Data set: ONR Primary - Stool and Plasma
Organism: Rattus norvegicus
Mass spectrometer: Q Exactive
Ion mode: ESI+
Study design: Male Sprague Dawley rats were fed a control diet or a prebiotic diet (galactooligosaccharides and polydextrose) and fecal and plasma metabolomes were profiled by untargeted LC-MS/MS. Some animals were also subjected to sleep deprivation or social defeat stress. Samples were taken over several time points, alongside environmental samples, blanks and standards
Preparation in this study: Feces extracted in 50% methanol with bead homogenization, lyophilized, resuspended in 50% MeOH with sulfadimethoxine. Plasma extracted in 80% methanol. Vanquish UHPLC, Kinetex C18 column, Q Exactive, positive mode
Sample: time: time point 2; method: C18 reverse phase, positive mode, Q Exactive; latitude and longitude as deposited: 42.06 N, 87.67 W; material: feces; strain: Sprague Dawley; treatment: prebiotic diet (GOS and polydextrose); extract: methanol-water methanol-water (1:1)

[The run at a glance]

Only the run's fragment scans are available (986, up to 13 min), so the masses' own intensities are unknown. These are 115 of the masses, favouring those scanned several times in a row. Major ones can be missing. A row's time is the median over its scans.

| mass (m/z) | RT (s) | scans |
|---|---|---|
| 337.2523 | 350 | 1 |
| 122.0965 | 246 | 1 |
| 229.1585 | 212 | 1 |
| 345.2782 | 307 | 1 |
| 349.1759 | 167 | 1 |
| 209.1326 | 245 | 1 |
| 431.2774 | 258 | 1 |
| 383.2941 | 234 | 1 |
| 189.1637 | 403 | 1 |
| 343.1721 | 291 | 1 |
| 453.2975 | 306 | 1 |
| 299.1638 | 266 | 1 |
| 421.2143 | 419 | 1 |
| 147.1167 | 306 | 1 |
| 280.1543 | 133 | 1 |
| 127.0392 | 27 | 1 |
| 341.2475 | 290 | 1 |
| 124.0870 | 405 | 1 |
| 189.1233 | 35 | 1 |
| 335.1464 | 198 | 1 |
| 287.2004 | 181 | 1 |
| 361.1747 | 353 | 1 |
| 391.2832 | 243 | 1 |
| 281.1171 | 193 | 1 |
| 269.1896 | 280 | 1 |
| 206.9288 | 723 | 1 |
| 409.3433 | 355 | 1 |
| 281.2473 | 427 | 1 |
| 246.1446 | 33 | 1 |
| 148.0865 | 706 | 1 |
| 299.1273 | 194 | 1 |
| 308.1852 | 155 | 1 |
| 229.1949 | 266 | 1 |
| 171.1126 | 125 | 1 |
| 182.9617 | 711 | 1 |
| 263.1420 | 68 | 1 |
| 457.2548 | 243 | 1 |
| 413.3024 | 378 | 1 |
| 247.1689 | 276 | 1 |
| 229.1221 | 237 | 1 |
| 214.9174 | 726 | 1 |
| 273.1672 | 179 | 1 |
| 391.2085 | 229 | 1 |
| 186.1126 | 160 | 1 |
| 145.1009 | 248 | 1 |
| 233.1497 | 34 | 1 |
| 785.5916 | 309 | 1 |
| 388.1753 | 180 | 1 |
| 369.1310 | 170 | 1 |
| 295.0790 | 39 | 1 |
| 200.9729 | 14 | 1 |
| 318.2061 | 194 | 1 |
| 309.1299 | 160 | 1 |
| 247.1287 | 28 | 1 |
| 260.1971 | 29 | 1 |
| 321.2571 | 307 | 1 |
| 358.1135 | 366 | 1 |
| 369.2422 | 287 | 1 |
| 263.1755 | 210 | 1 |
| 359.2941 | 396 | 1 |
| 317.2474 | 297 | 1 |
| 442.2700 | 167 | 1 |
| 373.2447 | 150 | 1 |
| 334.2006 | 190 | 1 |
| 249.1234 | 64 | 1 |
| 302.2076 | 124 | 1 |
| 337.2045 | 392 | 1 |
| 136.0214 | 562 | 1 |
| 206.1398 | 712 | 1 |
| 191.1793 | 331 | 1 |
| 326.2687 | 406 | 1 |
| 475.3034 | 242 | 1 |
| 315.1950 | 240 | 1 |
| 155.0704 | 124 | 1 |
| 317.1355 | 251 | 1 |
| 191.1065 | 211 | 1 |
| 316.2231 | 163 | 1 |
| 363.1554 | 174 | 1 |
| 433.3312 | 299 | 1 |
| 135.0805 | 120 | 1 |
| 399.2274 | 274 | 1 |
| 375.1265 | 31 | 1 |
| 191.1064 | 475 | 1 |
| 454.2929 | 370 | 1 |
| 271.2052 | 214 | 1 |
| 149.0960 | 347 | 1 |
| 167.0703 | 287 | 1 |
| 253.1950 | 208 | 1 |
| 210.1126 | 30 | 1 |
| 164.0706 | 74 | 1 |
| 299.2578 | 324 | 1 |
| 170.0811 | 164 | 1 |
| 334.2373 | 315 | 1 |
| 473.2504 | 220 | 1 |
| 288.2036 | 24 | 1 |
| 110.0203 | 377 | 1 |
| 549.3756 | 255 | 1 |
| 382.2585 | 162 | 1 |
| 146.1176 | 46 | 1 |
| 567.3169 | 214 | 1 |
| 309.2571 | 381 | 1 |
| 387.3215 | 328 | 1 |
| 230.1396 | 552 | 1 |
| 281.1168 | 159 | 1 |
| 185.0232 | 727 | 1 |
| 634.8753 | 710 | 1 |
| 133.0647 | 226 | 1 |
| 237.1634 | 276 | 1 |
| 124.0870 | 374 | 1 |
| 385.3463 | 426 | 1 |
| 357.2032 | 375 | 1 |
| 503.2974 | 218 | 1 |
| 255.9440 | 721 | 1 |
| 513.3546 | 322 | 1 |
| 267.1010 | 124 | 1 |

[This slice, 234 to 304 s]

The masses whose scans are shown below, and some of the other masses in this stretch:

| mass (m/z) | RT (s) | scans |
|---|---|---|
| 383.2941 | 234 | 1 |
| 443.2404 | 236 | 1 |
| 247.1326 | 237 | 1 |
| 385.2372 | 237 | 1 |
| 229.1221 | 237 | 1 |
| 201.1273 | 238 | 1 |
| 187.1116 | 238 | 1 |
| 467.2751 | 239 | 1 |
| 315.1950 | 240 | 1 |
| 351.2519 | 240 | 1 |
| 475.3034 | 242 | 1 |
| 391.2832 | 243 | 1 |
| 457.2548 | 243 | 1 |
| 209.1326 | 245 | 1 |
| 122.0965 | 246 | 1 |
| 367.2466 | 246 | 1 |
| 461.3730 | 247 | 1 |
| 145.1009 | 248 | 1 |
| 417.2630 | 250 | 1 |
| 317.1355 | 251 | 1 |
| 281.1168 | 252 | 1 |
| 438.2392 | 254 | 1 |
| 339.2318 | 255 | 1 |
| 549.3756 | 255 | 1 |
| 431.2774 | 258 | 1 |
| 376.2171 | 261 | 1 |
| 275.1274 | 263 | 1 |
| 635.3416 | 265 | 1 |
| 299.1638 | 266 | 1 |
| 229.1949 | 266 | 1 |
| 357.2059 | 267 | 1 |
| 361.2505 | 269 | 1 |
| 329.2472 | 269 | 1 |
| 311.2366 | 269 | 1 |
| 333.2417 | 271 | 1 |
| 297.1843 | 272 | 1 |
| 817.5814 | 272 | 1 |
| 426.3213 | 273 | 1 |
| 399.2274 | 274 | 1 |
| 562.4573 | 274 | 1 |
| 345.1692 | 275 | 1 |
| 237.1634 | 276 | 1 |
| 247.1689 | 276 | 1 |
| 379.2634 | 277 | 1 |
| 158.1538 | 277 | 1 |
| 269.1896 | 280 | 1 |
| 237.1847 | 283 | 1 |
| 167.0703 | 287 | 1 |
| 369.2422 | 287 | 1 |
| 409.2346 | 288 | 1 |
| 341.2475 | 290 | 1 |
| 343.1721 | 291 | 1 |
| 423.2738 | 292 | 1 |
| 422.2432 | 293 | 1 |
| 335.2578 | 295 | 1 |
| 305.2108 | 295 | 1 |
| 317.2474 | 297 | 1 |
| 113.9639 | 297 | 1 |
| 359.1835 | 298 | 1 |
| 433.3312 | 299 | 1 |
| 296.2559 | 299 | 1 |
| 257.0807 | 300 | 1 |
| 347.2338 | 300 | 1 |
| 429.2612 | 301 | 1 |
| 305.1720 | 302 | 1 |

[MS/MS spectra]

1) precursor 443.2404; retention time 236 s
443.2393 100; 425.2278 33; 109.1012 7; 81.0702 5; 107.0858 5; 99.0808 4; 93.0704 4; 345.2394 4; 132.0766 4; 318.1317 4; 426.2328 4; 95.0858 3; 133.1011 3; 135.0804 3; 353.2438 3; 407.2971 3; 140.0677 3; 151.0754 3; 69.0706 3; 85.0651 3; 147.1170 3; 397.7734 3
Best ion formula, uncertain: C24H36NaO6+.

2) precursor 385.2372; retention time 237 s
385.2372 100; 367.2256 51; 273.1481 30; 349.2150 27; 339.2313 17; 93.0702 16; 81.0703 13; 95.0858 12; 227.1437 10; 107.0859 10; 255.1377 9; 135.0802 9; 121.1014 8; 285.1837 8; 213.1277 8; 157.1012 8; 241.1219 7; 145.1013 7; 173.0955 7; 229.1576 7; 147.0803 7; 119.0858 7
Composition C24H33O4+; not identified further.
Assigned peaks: 81.0703 C6H9+; 93.0702 C7H9+; 95.0858 C7H11+; 107.0859 C8H11+; 119.0858 C9H11+; 121.1014 C9H13+; 135.0802 C9H11O+; 145.1013 C11H13+; 147.0803 C10H11O+; 157.1012 C12H13+; 173.0955 C12H13O+; 213.1277 C15H17O+; 227.1437 C16H19O+; 241.1219 C16H17O2+; 255.1377 C17H19O2+; 273.1481 C17H21O3+; 339.2313 C23H31O2+ (loss of CH2O2); 385.2372 precursor

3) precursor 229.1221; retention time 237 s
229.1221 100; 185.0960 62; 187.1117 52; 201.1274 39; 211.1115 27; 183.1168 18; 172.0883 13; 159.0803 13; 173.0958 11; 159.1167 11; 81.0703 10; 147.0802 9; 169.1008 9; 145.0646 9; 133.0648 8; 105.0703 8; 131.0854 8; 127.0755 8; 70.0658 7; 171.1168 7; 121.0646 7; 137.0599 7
Mass differences fit H2O to 211.1115, CO to 201.1274, C2H2O to 187.1117, CH2O2 to 183.1168. By mass alone: 171.1168 C13H15+, 169.1008 C13H13+, 159.1167 C12H15+, 131.0854 C10H11+, 121.0646 C8H9O+, 105.0703 C8H9+, 81.0703 C6H9+, 70.0658 C4H8N+.

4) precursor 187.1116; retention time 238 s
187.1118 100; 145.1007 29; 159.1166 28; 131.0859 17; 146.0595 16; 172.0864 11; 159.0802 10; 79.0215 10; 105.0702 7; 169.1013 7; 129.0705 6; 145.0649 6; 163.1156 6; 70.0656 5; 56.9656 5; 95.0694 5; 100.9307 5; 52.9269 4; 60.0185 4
Mass differences fit H2O to 169.1013, CO to 159.1166, C2H4 to 159.0802, C2H2O to 145.1007. By mass alone: 169.1013 C13H13+, 159.1166 C12H15+, 131.0859 C10H11+, 129.0705 C10H9+, 105.0702 C8H9+.

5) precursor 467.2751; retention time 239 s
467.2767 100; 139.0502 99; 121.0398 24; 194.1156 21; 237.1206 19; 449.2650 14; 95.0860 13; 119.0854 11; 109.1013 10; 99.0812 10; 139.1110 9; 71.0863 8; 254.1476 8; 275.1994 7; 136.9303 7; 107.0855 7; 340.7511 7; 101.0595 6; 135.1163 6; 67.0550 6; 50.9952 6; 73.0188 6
Best ion formula, uncertain: C24H39N2O7+. This scan alone may not settle the call.
Assigned peaks: 67.0550 C5H7+; 71.0863 C5H11+; 95.0860 C7H11+; 99.0812 C6H11O+; 101.0595 C5H9O2+; 107.0855 C8H11+; 109.1013 C8H13+; 119.0854 C9H11+; 121.0398 C6H5N2O+; 135.1163 C10H15+; 139.0502 C6H7N2O2+; 139.1110 C9H15O+; 449.2650 C24H37N2O6+ (loss of H2O); 467.2767 precursor

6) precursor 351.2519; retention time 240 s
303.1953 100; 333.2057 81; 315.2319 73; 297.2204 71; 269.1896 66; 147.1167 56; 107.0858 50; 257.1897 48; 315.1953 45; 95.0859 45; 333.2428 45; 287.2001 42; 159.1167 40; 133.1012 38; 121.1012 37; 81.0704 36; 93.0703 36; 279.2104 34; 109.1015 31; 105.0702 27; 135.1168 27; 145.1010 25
Best ion formula, uncertain: C21H35O4+.
Assigned peaks: 81.0704 C6H9+; 93.0703 C7H9+; 95.0859 C7H11+; 105.0702 C8H9+; 107.0858 C8H11+; 109.1015 C8H13+; 121.1012 C9H13+; 133.1012 C10H13+; 135.1168 C10H15+; 145.1010 C11H13+; 147.1167 C11H15+; 159.1167 C12H15+; 257.1897 C18H25O+; 269.1896 C19H25O+; 279.2104 C21H27+; 287.2001 C19H27O2+; 297.2204 C21H29O+ (loss of 3 H2O); 303.1953 C19H27O3+; 315.2319 C21H31O2+ (loss of 2 H2O); 333.2428 C21H33O3+ (loss of H2O)
Possible structures for C21H34O4 [M+H]+ (probability): 3alpha,20alpha,21-Trihydroxy-5beta-pregnane-11-one, CC12CC(=O)C3C(CCC4CC(O)CCC43C)C1CCC2C(O)CO, p=13%; Pregnanetriolone, CC(O)C1(O)CCC2C3CCC4CC(O)CCC4(C)C3C(=O)CC21C, p=6%; other, p=81%

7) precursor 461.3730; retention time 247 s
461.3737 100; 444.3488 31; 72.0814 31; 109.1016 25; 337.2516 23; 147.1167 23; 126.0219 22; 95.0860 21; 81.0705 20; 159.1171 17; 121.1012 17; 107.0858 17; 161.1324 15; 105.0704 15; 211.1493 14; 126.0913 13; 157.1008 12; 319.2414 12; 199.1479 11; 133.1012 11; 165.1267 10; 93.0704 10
Best ion formula, uncertain: C28H49N2O3+.
Assigned peaks: 72.0814 C4H10N+; 81.0705 C6H9+; 93.0704 C7H9+; 95.0860 C7H11+; 105.0704 C8H9+; 107.0858 C8H11+; 109.1016 C8H13+; 121.1012 C9H13+; 126.0913 C7H12NO+; 133.1012 C10H13+; 147.1167 C11H15+; 157.1008 C12H13+; 159.1171 C12H15+; 161.1324 C12H17+; 165.1267 C11H17O+; 199.1479 C15H19+; 211.1493 C16H19+; 444.3488 C28H46NO3+ (loss of NH3); 461.3737 precursor

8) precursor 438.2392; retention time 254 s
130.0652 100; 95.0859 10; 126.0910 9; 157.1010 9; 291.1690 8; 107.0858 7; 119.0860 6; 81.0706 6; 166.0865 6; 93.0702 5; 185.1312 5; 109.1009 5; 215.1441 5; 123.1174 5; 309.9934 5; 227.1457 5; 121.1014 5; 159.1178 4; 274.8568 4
Composition C25H32N3O4+; not identified further.
Assigned peaks: 81.0706 C6H9+; 93.0702 C7H9+; 95.0859 C7H11+; 107.0858 C8H11+; 109.1009 C8H13+; 119.0860 C9H11+; 121.1014 C9H13+; 123.1174 C9H15+; 126.0910 C7H12NO+; 130.0652 C9H8N+; 157.1010 C12H13+; 159.1178 C12H15+; 166.0865 C9H12NO2+; 215.1441 C15H19O+

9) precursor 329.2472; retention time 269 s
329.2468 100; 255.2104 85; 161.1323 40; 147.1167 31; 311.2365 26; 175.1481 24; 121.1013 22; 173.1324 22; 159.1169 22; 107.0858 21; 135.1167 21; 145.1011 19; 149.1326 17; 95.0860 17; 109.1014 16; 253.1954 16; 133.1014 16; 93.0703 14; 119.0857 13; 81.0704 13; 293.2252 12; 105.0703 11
Composition C22H33O2+; not identified further.
Assigned peaks: 81.0704 C6H9+; 93.0703 C7H9+; 95.0860 C7H11+; 105.0703 C8H9+; 107.0858 C8H11+; 109.1014 C8H13+; 119.0857 C9H11+; 121.1013 C9H13+; 133.1014 C10H13+; 135.1167 C10H15+; 145.1011 C11H13+; 147.1167 C11H15+; 149.1326 C11H17+; 159.1169 C12H15+; 161.1323 C12H17+; 173.1324 C13H17+; 175.1481 C13H19+; 253.1954 C19H25+ (loss of C3H8O2); 255.2104 C19H27+ (loss of C3H6O2); 311.2365 C22H31O+ (loss of H2O); 329.2468 precursor

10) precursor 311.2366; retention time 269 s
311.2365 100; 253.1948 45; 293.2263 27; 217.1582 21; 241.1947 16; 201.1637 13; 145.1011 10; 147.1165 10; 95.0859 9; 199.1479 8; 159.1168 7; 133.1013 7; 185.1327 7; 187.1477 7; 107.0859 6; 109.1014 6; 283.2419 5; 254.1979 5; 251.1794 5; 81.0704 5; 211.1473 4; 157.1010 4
Composition C22H31O+; not identified further.
Assigned peaks: 81.0704 C6H9+; 95.0859 C7H11+; 107.0859 C8H11+; 109.1014 C8H13+; 133.1013 C10H13+; 145.1011 C11H13+; 147.1165 C11H15+; 157.1010 C12H13+; 159.1168 C12H15+; 185.1327 C14H17+; 187.1477 C14H19+; 199.1479 C15H19+; 201.1637 C15H21+; 217.1582 C15H21O+ (loss of C7H10); 241.1947 C18H25+ (loss of C4H6O); 251.1794 C19H23+ (loss of C3H8O); 253.1948 C19H25+ (loss of C3H6O); 283.2419 C21H31+ (loss of CO); 293.2263 C22H29+ (loss of H2O); 311.2365 precursor

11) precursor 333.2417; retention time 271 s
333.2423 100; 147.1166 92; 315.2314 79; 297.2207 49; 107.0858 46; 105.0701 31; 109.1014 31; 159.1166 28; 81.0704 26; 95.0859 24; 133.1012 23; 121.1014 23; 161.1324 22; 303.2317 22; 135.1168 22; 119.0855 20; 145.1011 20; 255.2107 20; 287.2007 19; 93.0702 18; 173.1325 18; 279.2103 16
Likely formula C21H32O3 ([M+H]+, ion C21H33O3+).
Assigned peaks: 81.0704 C6H9+; 93.0702 C7H9+; 95.0859 C7H11+; 105.0701 C8H9+; 107.0858 C8H11+; 109.1014 C8H13+; 119.0855 C9H11+; 121.1014 C9H13+; 133.1012 C10H13+; 135.1168 C10H15+; 145.1011 C11H13+; 147.1166 C11H15+; 159.1166 C12H15+; 161.1324 C12H17+; 173.1325 C13H17+; 255.2107 C19H27+ (loss of C2H6O3); 279.2103 C21H27+ (loss of 3 H2O); 287.2007 C19H27O2+ (loss of C2H6O); 297.2207 C21H29O+ (loss of 2 H2O); 303.2317 C20H31O2+ (loss of CH2O); 315.2314 C21H31O2+ (loss of H2O); 333.2423 precursor

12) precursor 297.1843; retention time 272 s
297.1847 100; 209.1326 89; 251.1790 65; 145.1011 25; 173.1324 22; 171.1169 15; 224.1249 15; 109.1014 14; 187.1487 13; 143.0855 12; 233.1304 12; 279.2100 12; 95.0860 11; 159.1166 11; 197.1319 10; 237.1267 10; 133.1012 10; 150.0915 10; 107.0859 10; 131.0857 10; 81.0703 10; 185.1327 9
Composition C20H25O2+; not identified further.
Assigned peaks: 81.0703 C6H9+; 95.0860 C7H11+; 107.0859 C8H11+; 109.1014 C8H13+; 131.0857 C10H11+; 133.1012 C10H13+; 143.0855 C11H11+; 145.1011 C11H13+; 159.1166 C12H15+; 171.1169 C13H15+; 173.1324 C13H17+; 185.1327 C14H17+; 187.1487 C14H19+; 197.1319 C15H17+; 209.1326 C16H17+ (loss of C4H8O2); 237.1267 C17H17O+ (loss of C3H8O); 251.1790 C19H23+ (loss of CH2O2); 297.1847 precursor

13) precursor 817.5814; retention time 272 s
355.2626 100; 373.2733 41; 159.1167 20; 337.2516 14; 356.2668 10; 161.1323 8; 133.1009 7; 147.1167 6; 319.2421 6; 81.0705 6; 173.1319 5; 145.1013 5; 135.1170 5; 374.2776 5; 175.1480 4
Composition C48H81O10+; not identified further. Likely class: Steroids and steroid derivatives.
Assigned peaks: 81.0705 C6H9+; 133.1009 C10H13+; 135.1170 C10H15+; 145.1013 C11H13+; 147.1167 C11H15+; 159.1167 C12H15+; 161.1323 C12H17+; 173.1319 C13H17+; 175.1480 C13H19+; 319.2421 C24H31+; 355.2626 C24H35O2+; 373.2733 C24H37O3+

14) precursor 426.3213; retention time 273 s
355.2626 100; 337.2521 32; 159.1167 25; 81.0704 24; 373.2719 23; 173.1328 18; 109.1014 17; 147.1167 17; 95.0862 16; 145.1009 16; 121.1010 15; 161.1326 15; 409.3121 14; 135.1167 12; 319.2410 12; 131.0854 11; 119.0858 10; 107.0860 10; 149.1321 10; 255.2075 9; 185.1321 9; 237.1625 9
[M+NH4]+ of C24H40O5, probably Muricholic acid, CC(CCC(=O)O)C1CCC2C3C(O)C(O)C4CC(O)CCC4(C)C3CCC12C. Likely class: Steroids and steroid derivatives.
Assigned peaks: 81.0704 C6H9+; 95.0862 C7H11+; 107.0860 C8H11+; 109.1014 C8H13+; 119.0858 C9H11+; 121.1010 C9H13+; 131.0854 C10H11+; 135.1167 C10H15+; 145.1009 C11H13+; 147.1167 C11H15+; 149.1321 C11H17+; 159.1167 C12H15+; 161.1326 C12H17+; 173.1328 C13H17+; 185.1321 C14H17+; 337.2521 C24H33O+; 355.2626 C24H35O2+
Possible structures for C24H40O5 [M+NH4]+ (probability): Muricholic acid, CC(CCC(=O)O)C1CCC2C3C(O)C(O)C4CC(O)CCC4(C)C3CCC12C, p=70%; CC(CCC(=O)O)C1CCC2C3C(O)CC4CC(O)CCC4(C)C3C(O)CC12C, p=5%; other, p=25%

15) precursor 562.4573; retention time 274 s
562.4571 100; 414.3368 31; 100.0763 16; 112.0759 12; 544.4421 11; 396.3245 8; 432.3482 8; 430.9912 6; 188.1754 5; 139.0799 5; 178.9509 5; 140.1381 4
Likely formula C33H59N3O4 ([M+H]+, ion C33H60N3O4+). Likely class: Steroids and steroid derivatives.
Assigned peaks: 100.0763 C5H10NO+; 112.0759 C6H10NO+; 188.1754 C9H22N3O+; 414.3368 C27H44NO2+; 432.3482 C27H46NO3+; 562.4571 precursor

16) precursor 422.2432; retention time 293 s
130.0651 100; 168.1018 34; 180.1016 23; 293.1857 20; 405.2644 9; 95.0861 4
Likely formula C25H31N3O3 ([M+H]+, ion C25H32N3O3+).
Assigned peaks: 95.0861 C7H11+; 130.0651 C9H8N+; 168.1018 C9H14NO2+; 180.1016 C10H14NO2+; 293.1857 C16H25N2O3+

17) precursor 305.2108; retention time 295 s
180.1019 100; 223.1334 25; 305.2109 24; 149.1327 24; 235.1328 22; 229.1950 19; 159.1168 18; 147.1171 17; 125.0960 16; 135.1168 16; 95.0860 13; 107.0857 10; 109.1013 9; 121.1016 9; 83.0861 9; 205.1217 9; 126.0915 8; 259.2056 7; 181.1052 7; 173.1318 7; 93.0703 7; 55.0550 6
Likely formula C19H28O3 ([M+H]+, ion C19H29O3+).
Assigned peaks: 55.0550 C4H7+; 83.0861 C6H11+; 93.0703 C7H9+; 95.0860 C7H11+; 107.0857 C8H11+; 109.1013 C8H13+; 121.1016 C9H13+; 125.0960 C8H13O+; 135.1168 C10H15+; 147.1171 C11H15+; 149.1327 C11H17+; 159.1168 C12H15+; 173.1318 C13H17+; 205.1217 C13H17O2+; 223.1334 C13H19O3+ (loss of C6H10); 229.1950 C17H25+ (loss of C2H4O3); 235.1328 C14H19O3+ (loss of C5H10); 259.2056 C18H27O+ (loss of CH2O2); 305.2109 precursor

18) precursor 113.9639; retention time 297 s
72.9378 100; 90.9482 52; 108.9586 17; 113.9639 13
Reads as iron adduct ion (FeC2H4NO+).

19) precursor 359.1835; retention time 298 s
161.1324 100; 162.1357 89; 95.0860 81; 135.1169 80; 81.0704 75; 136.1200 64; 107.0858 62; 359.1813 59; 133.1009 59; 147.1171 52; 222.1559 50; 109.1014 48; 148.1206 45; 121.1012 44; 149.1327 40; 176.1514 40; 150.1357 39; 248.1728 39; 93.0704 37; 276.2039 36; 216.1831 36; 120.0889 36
Likely formula C19H28O5 ([M+Na]+, ion C19H28NaO5+). This scan alone may not settle the call.
Assigned peaks: 81.0704 C6H9+; 93.0704 C7H9+; 95.0860 C7H11+; 107.0858 C8H11+; 109.1014 C8H13+; 121.1012 C9H13+; 133.1009 C10H13+; 135.1169 C10H15+; 147.1171 C11H15+; 149.1327 C11H17+; 161.1324 C12H17+; 359.1813 precursor

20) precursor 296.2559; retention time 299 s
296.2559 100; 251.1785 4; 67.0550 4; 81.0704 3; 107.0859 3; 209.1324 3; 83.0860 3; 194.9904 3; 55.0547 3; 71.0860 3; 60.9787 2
Likely formula C16H35NO2 ([M+Na]+, ion C16H35NNaO2+). Another ion of the same compound would help confirm this.
Assigned peaks: 55.0547 C4H7+; 67.0550 C5H7+; 71.0860 C5H11+; 81.0704 C6H9+; 83.0860 C6H11+; 107.0859 C8H11+; 296.2559 precursor

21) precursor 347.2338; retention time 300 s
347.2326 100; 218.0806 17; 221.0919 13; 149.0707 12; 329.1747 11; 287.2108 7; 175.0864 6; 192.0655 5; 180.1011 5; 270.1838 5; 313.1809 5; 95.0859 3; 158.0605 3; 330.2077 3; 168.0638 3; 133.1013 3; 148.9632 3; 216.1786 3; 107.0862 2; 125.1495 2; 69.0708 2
Likely formula C20H30N2O3 ([M+H]+, ion C20H31N2O3+).
Assigned peaks: 69.0708 C5H9+; 95.0859 C7H11+; 107.0862 C8H11+; 133.1013 C10H13+; 149.0707 C8H9N2O+; 158.0605 C10H8NO+; 175.0864 C10H11N2O+; 180.1011 C10H14NO2+; 192.0655 C10H10NO3+; 218.0806 C12H12NO3+; 221.0919 C11H13N2O3+; 330.2077 C20H28NO3+ (loss of NH3); 347.2326 precursor

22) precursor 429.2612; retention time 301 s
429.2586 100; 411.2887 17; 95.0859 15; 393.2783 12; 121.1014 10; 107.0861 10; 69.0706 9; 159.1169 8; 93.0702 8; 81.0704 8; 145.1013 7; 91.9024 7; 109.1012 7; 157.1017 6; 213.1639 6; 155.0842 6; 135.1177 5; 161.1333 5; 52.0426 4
By mass alone: 161.1333 C12H17+, 159.1169 C12H15+, 157.1017 C12H13+, 145.1013 C11H13+, 121.1014 C9H13+, 109.1012 C8H13+, 107.0861 C8H11+, 95.0859 C7H11+, 93.0702 C7H9+, 81.0704 C6H9+.

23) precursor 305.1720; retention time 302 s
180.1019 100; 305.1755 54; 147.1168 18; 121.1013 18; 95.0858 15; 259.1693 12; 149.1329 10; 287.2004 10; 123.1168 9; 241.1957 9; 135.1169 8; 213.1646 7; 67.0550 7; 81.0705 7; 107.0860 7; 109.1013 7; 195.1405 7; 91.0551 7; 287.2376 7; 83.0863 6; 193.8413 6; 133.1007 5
Best ion formula, uncertain: C18H25O4+.

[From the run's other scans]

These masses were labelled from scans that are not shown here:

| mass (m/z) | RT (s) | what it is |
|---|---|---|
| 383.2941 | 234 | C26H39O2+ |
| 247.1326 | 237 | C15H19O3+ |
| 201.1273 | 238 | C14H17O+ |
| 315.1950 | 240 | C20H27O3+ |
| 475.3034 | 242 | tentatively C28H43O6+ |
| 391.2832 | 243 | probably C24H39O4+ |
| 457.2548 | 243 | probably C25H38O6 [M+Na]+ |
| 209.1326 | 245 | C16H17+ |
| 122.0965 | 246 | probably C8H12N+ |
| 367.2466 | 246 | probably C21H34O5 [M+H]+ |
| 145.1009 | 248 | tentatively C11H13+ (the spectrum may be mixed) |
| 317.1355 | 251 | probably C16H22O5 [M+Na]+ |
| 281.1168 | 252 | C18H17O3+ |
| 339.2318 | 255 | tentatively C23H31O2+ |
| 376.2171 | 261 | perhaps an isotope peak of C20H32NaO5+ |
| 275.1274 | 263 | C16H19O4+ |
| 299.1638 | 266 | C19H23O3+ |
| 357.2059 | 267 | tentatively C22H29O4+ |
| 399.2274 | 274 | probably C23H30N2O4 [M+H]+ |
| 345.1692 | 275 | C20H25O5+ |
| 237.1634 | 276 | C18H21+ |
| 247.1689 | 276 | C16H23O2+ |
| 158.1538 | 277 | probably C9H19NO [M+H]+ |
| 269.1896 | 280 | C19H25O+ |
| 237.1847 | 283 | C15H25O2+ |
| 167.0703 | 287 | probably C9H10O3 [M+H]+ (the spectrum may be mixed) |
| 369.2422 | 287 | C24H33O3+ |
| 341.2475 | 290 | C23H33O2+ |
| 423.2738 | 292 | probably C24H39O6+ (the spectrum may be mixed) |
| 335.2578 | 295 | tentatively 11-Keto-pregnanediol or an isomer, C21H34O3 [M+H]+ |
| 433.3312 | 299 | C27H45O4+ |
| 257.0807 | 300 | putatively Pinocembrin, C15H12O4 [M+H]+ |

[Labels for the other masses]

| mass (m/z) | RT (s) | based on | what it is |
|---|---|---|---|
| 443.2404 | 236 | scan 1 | tentatively C24H36NaO6+ |
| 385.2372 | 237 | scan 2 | C24H33O4+ |
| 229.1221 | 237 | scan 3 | no label |
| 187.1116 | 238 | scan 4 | no label |
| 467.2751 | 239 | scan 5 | tentatively C24H39N2O7+ |
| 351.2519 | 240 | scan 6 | tentatively C21H35O4+ |
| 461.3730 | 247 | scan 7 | tentatively C28H49N2O3+ |
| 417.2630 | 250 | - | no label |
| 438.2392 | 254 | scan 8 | C25H32N3O4+ |
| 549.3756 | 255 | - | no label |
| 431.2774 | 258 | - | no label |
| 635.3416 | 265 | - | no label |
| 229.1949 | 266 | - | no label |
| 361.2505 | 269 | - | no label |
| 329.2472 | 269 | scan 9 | C22H33O2+ |
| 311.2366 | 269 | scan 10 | C22H31O+ |
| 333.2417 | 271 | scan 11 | probably C21H32O3 [M+H]+ |
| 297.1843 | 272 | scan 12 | C20H25O2+ |
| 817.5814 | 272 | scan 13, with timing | probably [2M+H]+ of the molecule that gives 426.3213 (likely Muricholic acid) |
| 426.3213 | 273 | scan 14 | likely Muricholic acid, C24H40O5 [M+NH4]+ |
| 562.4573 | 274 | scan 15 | probably C33H59N3O4 [M+H]+ |
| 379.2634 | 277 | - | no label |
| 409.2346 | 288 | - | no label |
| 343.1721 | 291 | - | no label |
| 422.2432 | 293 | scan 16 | probably C25H31N3O3 [M+H]+ |
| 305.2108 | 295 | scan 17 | probably C19H28O3 [M+H]+ |
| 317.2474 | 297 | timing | probably [M+H-H2O]+ of the molecule that gives 335.2578 (tentatively 11-Keto-pregnanediol or an isomer) |
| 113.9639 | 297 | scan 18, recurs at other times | probably an iron adduct ion (perhaps background, or a peak's tail) |
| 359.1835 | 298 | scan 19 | probably C19H28O5 [M+Na]+ |
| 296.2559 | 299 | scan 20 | probably C16H35NO2 [M+Na]+ |
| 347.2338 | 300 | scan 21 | probably C20H30N2O3 [M+H]+ |
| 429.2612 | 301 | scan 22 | no label |
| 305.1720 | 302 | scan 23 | tentatively C18H25O4+ |

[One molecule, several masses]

- At 273 s, 2 masses probably come from one molecule, likely Muricholic acid (C24H40O5): 426.3213 [M+NH4]+ and 817.5814 [2M+H]+.
- At 295 s, 2 masses probably come from one molecule, tentatively 11-Keto-pregnanediol or an isomer (C21H34O3): 335.2578 [M+H]+ and 317.2474 [M+H-H2O]+.